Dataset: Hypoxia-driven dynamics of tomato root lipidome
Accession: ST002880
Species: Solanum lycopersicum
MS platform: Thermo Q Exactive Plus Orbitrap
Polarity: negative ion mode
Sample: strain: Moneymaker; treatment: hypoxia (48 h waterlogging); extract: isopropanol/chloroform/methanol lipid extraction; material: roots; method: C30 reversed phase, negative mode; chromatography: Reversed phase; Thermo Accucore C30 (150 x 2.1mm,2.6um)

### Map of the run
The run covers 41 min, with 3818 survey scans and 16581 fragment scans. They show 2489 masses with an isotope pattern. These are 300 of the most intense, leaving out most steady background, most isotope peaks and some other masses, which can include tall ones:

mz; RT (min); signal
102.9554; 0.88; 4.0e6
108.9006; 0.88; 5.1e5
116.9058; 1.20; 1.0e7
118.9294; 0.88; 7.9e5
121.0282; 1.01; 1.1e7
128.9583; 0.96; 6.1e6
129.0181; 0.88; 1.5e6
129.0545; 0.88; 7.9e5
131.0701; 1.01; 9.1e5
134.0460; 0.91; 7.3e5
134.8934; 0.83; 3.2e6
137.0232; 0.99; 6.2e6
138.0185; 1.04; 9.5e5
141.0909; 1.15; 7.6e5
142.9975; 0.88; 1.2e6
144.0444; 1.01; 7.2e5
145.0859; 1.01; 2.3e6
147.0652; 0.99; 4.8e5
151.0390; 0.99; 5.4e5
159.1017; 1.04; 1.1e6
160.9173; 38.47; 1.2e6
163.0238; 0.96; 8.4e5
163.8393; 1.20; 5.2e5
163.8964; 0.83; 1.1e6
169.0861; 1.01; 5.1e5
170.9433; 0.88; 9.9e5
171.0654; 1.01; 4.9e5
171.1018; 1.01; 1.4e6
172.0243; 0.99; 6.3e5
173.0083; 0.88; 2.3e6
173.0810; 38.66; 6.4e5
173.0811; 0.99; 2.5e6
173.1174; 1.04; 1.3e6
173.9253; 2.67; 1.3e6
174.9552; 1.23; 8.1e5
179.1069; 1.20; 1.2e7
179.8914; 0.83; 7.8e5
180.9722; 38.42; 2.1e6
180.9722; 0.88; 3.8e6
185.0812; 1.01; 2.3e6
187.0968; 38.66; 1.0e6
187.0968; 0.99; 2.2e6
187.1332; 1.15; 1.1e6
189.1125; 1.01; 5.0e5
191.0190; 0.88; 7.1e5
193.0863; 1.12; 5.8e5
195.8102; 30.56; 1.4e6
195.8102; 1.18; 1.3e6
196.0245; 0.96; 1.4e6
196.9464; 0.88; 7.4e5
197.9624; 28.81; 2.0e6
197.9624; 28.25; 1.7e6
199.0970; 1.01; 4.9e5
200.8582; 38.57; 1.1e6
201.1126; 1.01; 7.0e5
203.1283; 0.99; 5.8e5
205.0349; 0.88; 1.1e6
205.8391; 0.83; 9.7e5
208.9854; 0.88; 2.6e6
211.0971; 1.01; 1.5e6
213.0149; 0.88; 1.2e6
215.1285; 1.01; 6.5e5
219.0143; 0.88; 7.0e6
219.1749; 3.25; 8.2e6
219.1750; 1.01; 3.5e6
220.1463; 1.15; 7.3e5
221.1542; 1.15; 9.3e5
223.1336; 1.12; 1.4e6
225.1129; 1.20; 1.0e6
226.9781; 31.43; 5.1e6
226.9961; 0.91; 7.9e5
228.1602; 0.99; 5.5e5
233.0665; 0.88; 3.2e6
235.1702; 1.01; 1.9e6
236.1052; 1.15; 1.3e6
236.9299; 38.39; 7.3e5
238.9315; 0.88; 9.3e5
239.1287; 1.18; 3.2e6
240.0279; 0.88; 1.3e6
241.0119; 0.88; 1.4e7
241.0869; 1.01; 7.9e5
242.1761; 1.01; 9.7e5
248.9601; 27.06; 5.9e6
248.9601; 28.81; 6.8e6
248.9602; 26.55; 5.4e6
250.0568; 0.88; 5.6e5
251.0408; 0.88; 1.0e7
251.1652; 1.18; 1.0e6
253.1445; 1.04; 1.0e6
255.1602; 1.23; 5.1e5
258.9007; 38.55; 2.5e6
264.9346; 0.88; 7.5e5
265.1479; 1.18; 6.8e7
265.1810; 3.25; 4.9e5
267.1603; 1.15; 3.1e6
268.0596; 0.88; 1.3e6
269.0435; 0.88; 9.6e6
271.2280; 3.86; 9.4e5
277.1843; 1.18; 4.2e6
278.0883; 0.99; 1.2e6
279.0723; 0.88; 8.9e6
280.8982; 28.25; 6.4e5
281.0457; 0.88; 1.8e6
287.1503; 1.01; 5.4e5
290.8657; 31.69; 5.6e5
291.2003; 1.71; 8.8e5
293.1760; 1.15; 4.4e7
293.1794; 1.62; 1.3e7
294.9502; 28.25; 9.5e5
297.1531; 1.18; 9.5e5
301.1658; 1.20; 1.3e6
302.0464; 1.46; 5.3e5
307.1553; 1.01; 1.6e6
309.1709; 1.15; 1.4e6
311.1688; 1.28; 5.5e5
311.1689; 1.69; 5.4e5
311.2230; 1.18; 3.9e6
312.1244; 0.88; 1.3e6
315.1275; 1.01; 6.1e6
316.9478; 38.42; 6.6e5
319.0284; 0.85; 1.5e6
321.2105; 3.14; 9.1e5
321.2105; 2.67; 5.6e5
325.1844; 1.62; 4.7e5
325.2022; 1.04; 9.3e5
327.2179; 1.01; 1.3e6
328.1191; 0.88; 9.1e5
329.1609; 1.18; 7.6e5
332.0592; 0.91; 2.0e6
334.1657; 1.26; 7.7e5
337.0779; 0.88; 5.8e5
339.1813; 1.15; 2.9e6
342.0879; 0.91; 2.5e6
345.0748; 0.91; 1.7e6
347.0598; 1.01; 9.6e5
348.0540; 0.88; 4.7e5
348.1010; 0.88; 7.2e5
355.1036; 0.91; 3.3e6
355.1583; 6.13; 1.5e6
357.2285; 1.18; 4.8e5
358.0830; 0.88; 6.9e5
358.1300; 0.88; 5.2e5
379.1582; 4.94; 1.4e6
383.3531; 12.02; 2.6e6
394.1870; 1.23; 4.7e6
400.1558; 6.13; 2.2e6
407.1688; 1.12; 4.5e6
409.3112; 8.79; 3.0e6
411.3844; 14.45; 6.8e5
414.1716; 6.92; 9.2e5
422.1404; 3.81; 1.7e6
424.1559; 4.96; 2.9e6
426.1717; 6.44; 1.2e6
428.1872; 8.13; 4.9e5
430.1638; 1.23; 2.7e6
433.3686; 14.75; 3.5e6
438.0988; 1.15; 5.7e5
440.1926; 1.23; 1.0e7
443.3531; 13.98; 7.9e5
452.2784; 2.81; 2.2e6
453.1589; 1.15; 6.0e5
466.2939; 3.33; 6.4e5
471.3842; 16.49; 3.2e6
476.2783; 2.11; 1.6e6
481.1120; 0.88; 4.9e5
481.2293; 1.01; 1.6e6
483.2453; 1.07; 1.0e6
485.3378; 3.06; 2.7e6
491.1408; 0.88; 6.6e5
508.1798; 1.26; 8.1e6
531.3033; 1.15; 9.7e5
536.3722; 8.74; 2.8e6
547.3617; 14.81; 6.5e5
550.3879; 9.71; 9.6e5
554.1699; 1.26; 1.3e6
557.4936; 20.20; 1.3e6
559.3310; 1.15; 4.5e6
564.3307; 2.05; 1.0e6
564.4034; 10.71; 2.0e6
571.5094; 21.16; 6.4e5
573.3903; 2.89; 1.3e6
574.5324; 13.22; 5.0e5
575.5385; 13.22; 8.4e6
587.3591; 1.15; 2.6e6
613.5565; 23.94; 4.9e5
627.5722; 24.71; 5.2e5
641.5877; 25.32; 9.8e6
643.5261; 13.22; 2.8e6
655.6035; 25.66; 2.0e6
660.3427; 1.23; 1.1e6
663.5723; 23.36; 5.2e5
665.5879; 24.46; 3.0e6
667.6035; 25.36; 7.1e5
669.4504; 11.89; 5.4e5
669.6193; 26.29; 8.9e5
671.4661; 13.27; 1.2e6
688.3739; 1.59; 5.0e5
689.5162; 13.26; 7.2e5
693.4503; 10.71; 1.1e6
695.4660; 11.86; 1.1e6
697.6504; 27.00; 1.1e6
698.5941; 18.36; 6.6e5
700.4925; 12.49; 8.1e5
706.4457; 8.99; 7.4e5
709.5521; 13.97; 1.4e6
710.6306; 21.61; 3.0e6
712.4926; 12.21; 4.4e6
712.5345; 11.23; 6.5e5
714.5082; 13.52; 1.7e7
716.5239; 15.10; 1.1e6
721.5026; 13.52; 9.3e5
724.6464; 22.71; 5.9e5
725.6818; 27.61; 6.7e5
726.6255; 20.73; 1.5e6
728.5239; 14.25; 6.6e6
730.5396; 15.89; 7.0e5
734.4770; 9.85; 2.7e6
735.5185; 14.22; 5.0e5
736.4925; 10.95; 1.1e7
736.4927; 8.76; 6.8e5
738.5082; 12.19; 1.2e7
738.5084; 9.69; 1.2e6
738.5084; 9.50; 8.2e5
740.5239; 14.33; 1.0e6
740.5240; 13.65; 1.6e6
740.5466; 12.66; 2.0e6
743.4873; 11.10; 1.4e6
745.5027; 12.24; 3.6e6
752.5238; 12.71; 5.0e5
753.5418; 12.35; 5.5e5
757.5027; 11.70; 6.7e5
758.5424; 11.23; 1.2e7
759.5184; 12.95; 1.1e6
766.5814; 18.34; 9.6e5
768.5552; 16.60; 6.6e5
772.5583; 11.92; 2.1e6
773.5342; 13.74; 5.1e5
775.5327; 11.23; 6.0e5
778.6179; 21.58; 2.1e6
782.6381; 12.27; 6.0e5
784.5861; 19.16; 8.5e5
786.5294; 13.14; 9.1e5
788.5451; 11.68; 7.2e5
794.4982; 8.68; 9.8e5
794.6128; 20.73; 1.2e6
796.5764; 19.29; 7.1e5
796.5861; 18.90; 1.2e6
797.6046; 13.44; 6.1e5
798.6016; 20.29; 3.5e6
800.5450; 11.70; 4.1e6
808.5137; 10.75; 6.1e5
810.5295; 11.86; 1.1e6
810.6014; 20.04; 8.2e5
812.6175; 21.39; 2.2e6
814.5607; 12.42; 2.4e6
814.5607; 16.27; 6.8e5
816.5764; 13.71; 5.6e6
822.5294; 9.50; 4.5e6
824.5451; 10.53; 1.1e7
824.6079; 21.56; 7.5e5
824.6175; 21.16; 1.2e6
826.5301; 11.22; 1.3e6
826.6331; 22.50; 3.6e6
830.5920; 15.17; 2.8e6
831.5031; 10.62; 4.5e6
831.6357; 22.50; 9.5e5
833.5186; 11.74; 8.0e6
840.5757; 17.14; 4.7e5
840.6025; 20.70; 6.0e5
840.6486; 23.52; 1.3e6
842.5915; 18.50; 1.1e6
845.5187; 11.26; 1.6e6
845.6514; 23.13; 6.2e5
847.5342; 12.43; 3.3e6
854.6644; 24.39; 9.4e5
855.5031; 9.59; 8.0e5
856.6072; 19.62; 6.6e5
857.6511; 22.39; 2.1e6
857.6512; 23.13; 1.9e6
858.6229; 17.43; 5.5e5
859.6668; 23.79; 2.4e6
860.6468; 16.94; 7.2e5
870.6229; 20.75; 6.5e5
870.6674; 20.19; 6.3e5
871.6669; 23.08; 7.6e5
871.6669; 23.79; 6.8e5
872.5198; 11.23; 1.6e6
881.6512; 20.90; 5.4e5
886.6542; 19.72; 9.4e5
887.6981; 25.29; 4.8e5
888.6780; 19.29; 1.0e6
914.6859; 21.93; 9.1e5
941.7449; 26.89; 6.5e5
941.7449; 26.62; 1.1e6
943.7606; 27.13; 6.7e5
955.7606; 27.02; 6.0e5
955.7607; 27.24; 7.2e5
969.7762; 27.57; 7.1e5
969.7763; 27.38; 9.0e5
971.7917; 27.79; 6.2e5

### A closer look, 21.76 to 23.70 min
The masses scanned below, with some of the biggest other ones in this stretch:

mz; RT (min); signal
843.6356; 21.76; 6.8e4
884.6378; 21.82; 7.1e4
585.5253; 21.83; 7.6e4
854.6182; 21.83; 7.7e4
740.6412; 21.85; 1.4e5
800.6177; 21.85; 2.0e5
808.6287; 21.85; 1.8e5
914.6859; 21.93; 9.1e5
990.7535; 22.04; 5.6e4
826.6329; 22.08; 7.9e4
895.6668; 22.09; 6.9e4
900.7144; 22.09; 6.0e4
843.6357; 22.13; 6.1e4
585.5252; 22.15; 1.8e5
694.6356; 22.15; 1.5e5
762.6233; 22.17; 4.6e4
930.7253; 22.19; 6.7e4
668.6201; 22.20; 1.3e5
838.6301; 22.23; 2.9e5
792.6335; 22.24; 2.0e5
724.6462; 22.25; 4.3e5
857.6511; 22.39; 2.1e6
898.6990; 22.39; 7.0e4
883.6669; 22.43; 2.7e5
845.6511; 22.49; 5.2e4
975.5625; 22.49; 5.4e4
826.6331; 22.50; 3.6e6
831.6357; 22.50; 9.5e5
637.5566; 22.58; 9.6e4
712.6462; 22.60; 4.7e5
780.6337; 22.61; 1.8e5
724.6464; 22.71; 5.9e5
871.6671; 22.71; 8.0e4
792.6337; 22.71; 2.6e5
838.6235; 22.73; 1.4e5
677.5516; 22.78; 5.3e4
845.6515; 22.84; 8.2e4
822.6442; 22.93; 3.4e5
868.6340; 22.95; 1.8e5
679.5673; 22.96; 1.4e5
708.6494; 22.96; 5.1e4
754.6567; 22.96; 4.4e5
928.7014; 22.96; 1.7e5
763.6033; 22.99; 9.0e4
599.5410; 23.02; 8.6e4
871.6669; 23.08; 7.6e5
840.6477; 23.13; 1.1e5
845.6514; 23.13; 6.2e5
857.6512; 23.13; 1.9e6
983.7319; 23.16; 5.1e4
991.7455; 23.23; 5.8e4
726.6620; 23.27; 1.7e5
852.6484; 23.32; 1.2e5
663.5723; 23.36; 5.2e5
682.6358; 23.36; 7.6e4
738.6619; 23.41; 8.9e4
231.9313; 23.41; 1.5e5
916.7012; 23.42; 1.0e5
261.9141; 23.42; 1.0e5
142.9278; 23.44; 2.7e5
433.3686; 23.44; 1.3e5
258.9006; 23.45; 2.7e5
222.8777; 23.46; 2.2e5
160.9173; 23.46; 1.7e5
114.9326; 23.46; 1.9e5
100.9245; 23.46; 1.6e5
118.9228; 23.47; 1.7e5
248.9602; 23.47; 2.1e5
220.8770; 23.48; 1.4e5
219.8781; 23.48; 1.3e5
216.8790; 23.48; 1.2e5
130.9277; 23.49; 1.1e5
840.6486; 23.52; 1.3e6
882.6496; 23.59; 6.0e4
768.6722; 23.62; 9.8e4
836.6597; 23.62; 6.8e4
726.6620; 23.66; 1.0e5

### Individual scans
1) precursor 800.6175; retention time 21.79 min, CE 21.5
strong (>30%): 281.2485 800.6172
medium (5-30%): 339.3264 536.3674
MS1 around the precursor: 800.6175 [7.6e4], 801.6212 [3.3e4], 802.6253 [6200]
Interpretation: Ion C45H87NO8P-, likely [M-H]- of C45H88NO8P; structure open. Estimated probability 1.00.
Assigned peaks: 281.2485 C18H33O2- | 339.3264 C22H43O2- | 800.6172 C45H87NO8P- precursor

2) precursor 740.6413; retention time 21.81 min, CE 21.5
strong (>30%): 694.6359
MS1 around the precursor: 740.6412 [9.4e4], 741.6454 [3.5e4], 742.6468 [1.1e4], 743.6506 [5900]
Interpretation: Ion formula C44H86NO7-; adduct and structure open. Estimated probability 0.95.
Assigned peaks: 694.6359 C43H84NO5- loss of CH2O2

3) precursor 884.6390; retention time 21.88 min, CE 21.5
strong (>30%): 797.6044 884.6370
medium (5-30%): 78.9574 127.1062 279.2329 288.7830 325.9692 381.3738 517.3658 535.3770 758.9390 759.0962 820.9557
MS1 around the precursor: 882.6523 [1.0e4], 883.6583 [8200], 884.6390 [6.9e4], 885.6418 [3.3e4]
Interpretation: Ion formula C49H91NO10P-; adduct and structure open. Estimated probability 0.97.
Assigned peaks: 279.2329 C18H31O2- | 381.3738 C25H49O2- | 517.3658 C28H54O6P- | 535.3770 C28H56O7P- | 797.6044 C46H86O8P- loss of C3H5NO2 | 884.6370 C49H91NO10P- precursor

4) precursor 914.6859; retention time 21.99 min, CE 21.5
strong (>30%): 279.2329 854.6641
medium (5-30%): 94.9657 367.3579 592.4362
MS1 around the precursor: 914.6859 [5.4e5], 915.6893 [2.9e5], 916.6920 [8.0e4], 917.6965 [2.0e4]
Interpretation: [M+HCOO]- of PC 18:2_24:0, C50H96NO8P (rule-based lipid annotation).
Assigned peaks: 279.2329 C18H31O2- | 367.3579 C24H47O2- | 592.4362 C31H63NO7P- | 854.6641 C49H93NO8P- loss of C2H4O2

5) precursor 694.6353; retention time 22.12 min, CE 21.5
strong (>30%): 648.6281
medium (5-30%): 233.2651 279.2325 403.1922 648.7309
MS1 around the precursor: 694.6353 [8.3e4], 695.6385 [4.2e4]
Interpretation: Ion formula C43H84NO5-; adduct and structure open. Estimated probability 0.90.
Assigned peaks: 279.2325 C18H31O2- | 648.6281 C42H82NO3- loss of CH2O2

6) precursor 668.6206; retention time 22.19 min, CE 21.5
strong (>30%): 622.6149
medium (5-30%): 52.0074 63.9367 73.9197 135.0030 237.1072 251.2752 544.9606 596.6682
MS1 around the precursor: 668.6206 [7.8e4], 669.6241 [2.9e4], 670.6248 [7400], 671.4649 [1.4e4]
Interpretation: Ion formula C41H82NO5-; adduct and structure open. Estimated probability 0.91.
Assigned peaks: 251.2752 C18H35- | 622.6149 C40H80NO3- loss of CH2O2

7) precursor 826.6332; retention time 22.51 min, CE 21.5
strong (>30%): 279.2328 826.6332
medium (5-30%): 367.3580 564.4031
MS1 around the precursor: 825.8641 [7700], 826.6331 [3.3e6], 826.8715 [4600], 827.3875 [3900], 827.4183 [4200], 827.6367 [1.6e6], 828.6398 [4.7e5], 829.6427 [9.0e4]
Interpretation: [M-H]- of PE 18:2_24:0, C47H90NO8P (rule-based lipid annotation). Double-bond positions are not determined.
Assigned peaks: 279.2328 C18H31O2- | 367.3580 C24H47O2- | 564.4031 C29H59NO7P- | 826.6332 C47H89NO8P- precursor

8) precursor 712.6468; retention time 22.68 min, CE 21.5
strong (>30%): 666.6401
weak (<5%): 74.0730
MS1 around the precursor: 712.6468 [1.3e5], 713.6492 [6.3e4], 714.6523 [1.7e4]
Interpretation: Ion formula C43H86NO6-; adduct and structure open. Estimated probability 1.00.
Assigned peaks: 666.6401 C42H84NO4- loss of CH2O2

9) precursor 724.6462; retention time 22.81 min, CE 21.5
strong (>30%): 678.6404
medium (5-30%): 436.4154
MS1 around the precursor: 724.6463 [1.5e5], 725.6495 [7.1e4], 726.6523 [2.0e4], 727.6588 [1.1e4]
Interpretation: Ion formula C44H86NO6-; adduct and structure open. Estimated probability 1.00.
Assigned peaks: 436.4154 C28H54NO2- | 678.6404 C43H84NO4- loss of CH2O2

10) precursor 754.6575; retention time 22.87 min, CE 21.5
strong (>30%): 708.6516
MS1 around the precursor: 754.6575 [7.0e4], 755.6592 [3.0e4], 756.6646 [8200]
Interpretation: Ion formula C45H88NO7-; adduct and structure open. Estimated probability 0.92.
Assigned peaks: 708.6516 C44H86NO5- loss of CH2O2

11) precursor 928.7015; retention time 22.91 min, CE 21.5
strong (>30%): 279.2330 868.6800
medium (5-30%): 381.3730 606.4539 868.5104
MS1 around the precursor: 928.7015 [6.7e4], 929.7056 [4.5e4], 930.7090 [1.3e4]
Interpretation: Level 3: PC 18:2_25:0 | C51H98NO8P | [M+HCOO]-.
Assigned peaks: 279.2330 C18H31O2- | 381.3730 C25H49O2- | 868.6800 C50H95NO8P- loss of C2H4O2

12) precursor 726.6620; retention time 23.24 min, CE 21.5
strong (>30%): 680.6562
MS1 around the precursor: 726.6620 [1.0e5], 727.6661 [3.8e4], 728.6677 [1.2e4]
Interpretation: Ion formula C44H88NO6-; adduct and structure open. Estimated probability 0.93.
Assigned peaks: 680.6562 C43H86NO4- loss of CH2O2

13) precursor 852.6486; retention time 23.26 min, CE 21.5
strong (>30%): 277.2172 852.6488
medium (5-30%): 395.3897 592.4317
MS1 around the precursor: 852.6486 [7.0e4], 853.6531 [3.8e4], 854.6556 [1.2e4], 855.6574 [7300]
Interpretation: Ion C49H91NO8P-, likely [M-H]- of C49H92NO8P; structure open. Estimated probability 0.99.
Assigned peaks: 277.2172 C18H29O2- | 395.3897 C26H51O2- | 852.6488 C49H91NO8P- precursor

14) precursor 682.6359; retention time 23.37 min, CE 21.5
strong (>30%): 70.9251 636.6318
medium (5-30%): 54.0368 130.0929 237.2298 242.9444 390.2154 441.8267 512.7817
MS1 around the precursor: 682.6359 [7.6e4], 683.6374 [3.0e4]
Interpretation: Tentative composition C42H84NO5-. Some main peaks are unassigned, so the spectrum may be mixed.

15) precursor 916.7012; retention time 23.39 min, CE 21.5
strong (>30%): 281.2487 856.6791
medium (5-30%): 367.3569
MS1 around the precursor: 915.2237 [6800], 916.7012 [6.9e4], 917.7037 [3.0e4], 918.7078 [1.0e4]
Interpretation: phosphatidylcholine; PC 18:1_24:0; C50H98NO8P; [M+HCOO]-. Chain lengths come from the fragments; sn-positions and double-bond positions are open.
Assigned peaks: 281.2487 C18H33O2- | 367.3569 C24H47O2- | 856.6791 C49H95NO8P- loss of C2H4O2

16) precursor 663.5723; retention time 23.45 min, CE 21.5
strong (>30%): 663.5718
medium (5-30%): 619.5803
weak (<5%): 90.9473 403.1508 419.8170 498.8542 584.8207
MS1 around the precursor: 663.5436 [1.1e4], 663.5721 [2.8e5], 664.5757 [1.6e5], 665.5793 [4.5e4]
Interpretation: Likely inorganic or metal-containing ion. Estimated probability 0.65.

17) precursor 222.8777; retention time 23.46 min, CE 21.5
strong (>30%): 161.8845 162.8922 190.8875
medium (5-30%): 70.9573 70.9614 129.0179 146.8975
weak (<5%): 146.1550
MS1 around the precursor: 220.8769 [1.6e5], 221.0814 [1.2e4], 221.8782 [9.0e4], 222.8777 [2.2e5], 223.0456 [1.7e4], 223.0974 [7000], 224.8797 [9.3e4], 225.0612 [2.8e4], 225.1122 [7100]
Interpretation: Likely inorganic or metal-containing ion. Estimated probability 0.80.

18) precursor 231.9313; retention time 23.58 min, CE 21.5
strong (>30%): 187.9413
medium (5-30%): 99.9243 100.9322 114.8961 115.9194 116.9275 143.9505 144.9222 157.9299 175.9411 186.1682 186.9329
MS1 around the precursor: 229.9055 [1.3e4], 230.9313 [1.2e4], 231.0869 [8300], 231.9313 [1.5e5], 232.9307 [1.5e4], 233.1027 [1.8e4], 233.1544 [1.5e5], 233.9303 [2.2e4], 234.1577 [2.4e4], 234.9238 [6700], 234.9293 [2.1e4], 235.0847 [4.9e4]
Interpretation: Likely inorganic or metal-containing ion. Estimated probability 0.80.

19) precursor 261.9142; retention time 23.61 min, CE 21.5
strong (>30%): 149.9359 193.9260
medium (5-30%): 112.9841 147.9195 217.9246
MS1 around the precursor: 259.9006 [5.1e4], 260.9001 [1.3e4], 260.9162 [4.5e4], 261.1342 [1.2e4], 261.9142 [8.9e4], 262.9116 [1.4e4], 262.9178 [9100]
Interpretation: Likely inorganic or metal-containing ion. Estimated probability 0.80.

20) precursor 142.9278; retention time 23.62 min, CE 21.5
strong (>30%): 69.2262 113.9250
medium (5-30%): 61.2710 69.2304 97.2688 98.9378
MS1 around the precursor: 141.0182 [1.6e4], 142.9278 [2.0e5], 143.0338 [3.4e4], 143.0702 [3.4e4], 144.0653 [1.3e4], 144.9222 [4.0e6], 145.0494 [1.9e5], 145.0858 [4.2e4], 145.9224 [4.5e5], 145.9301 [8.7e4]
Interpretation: Likely inorganic or metal-containing ion. A better scan would help confirm this. Estimated probability 0.78.

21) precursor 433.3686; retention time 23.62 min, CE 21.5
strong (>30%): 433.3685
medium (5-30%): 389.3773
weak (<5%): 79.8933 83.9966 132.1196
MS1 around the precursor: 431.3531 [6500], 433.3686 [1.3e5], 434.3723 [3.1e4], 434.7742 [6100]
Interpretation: Tentative composition C28H49O3-.

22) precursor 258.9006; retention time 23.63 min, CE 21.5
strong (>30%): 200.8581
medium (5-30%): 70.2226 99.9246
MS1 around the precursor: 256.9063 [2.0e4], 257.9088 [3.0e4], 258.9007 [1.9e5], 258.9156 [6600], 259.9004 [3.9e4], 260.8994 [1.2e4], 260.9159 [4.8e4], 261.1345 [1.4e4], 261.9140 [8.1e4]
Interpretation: Likely inorganic or metal-containing ion. A better scan would help confirm this. Estimated probability 0.78.

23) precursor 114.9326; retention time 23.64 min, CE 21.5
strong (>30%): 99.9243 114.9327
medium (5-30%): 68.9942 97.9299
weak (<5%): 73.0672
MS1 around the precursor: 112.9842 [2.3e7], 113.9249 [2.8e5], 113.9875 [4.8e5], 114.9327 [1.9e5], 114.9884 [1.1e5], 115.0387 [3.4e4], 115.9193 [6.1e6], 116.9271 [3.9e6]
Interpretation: Likely inorganic or metal-containing ion. A better scan would help confirm this. Estimated probability 0.78.

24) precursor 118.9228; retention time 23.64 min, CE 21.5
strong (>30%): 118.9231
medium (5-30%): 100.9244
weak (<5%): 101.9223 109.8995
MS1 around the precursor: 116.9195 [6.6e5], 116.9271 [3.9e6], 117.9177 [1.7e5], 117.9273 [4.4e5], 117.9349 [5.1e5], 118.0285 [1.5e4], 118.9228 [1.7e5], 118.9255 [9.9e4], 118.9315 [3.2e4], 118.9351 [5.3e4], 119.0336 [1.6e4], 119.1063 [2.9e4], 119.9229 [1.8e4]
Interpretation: Likely inorganic or metal-containing ion. A better scan would help confirm this. Estimated probability 0.78. The spectrum may be mixed.

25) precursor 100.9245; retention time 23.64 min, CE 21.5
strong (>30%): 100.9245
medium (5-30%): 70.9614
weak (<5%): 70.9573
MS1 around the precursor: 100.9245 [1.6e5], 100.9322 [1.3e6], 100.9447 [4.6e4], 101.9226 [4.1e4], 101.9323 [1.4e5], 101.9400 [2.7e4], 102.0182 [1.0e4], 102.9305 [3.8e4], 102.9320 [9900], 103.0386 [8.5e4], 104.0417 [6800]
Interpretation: Likely inorganic or metal-containing ion. Estimated probability 0.80. The spectrum may be mixed.

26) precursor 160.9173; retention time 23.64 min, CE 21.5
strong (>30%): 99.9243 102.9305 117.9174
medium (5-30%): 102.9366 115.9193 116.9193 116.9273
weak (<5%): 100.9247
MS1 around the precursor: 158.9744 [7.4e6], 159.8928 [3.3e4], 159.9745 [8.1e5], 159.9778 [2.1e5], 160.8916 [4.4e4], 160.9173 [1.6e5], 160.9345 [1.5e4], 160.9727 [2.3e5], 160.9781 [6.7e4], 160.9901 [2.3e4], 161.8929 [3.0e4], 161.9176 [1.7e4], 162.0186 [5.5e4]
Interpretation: Likely inorganic or metal-containing ion. Estimated probability 0.80. The spectrum may be mixed.

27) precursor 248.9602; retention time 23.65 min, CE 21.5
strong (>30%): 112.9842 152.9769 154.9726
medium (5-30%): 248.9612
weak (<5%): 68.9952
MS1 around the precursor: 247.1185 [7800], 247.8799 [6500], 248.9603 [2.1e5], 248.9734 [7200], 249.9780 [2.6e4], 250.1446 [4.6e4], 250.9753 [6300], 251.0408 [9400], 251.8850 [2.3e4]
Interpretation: Likely inorganic or metal-containing ion. Estimated probability 0.80.

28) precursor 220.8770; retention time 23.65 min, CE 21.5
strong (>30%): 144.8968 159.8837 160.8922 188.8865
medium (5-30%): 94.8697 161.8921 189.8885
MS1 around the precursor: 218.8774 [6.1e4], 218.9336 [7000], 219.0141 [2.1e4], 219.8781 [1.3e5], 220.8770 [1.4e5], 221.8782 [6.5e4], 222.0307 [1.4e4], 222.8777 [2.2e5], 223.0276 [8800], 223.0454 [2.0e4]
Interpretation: Likely inorganic or metal-containing ion. Estimated probability 0.80.

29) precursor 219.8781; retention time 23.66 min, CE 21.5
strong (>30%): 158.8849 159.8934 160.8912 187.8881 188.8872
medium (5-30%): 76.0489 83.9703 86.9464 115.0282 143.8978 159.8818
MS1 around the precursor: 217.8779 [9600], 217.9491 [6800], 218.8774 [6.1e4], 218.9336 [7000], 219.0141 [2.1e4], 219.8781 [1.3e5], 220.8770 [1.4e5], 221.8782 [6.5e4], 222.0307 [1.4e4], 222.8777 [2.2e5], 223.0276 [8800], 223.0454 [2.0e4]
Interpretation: Likely inorganic or metal-containing ion. Estimated probability 0.80.

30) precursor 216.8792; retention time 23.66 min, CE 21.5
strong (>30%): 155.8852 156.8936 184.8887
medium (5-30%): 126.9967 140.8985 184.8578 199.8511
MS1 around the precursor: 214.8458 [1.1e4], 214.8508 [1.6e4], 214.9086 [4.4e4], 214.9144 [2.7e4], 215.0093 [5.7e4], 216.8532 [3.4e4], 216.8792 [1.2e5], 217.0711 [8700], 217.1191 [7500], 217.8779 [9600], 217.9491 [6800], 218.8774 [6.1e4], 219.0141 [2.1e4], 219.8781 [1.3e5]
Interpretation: Likely inorganic or metal-containing ion. Estimated probability 0.80.

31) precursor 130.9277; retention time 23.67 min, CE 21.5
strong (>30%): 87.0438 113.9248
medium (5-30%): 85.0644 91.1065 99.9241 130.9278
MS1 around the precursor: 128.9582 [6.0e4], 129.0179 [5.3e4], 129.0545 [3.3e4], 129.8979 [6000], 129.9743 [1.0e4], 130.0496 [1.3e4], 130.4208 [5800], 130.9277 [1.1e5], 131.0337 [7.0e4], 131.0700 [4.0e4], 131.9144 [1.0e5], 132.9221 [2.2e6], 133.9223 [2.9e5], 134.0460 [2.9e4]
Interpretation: Likely inorganic or metal-containing ion. Estimated probability 0.80. The spectrum may be mixed.

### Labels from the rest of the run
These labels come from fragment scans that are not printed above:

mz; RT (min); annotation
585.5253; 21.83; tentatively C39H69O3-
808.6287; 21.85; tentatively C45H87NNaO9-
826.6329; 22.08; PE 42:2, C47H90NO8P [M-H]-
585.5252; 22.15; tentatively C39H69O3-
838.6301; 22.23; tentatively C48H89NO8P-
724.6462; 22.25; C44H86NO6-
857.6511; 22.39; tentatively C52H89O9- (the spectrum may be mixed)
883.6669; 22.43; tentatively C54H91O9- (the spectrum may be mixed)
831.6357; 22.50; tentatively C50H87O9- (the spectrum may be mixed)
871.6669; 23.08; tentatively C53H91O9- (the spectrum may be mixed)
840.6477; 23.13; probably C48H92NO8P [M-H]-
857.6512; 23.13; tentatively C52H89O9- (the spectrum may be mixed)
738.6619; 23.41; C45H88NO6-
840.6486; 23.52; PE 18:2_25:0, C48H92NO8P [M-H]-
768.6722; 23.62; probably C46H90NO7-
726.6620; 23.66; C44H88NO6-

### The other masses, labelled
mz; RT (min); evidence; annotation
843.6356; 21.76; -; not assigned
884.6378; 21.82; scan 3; C49H91NO10P-
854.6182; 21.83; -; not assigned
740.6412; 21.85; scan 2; C44H86NO7-
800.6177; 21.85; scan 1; probably C45H88NO8P [M-H]-
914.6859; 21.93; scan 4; PC 18:2_24:0, C50H96NO8P [M+HCOO]-
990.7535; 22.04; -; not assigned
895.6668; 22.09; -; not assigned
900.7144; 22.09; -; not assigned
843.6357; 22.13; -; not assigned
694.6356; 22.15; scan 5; C43H84NO5-
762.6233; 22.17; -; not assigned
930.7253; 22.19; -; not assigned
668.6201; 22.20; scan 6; C41H82NO5-
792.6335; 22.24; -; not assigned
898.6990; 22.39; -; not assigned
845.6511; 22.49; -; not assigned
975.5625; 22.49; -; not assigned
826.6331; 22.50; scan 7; PE 18:2_24:0, C47H90NO8P [M-H]-
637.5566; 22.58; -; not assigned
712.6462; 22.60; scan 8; C43H86NO6-
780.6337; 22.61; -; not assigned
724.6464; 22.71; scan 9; C44H86NO6-
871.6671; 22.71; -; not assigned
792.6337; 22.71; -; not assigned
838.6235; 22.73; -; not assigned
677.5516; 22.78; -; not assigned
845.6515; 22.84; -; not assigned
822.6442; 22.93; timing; probably [M+HCOO+HCOONa]- of the molecule that gives 754.6567 (C44H87NO5)
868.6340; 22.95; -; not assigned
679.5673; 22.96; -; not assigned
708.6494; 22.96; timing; probably [M-H]- of the molecule that gives 754.6567 (C44H87NO5)
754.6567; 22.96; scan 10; C45H88NO7-, which with 708.6494 and 822.6442 fits [M+HCOO]- of C44H87NO5
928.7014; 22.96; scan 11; PC 18:2_25:0, C51H98NO8P [M+HCOO]-
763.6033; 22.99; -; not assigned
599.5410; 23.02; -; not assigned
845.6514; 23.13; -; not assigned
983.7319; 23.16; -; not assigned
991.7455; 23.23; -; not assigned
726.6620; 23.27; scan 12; C44H88NO6-
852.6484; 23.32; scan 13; probably C49H92NO8P [M-H]-
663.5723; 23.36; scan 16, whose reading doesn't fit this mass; not assigned
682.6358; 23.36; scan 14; tentatively C42H84NO5- (the spectrum may be mixed)
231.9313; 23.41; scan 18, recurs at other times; probably an inorganic or metal-containing ion (perhaps background, or a peak's tail)
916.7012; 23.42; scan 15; PC 18:1_24:0, C50H98NO8P [M+HCOO]-
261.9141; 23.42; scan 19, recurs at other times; probably an inorganic or metal-containing ion (perhaps background, or a peak's tail)
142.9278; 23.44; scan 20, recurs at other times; probably an inorganic or metal-containing ion (perhaps background, or a peak's tail)
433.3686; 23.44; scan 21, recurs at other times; tentatively C28H49O3- (perhaps background, or a peak's tail)
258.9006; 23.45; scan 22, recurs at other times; probably an inorganic or metal-containing ion (perhaps background, or a peak's tail)
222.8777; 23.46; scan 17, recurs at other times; probably an inorganic or metal-containing ion (perhaps background, or a peak's tail)
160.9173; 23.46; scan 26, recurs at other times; probably an inorganic or metal-containing ion (perhaps background, or a peak's tail)
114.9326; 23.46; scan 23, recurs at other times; probably an inorganic or metal-containing ion (perhaps background, or a peak's tail)
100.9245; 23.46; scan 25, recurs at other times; probably an inorganic or metal-containing ion (perhaps background, or a peak's tail)
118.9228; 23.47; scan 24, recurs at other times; probably an inorganic or metal-containing ion (perhaps background, or a peak's tail)
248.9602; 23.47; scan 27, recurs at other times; probably an inorganic or metal-containing ion (perhaps background, or a peak's tail)
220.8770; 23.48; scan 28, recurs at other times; probably an inorganic or metal-containing ion (perhaps background, or a peak's tail)
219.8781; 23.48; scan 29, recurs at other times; probably an inorganic or metal-containing ion (perhaps background, or a peak's tail)
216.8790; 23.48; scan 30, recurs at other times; probably an inorganic or metal-containing ion (perhaps background, or a peak's tail)
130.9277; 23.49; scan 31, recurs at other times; probably an inorganic or metal-containing ion (perhaps background, or a peak's tail)
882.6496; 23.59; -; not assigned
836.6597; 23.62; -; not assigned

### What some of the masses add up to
- At 22.96 min, 3 masses probably come from one molecule, C44H87NO5: 754.6567 [M+HCOO]-, 708.6494 [M-H]- and 822.6442 [M+HCOO+HCOONa]-.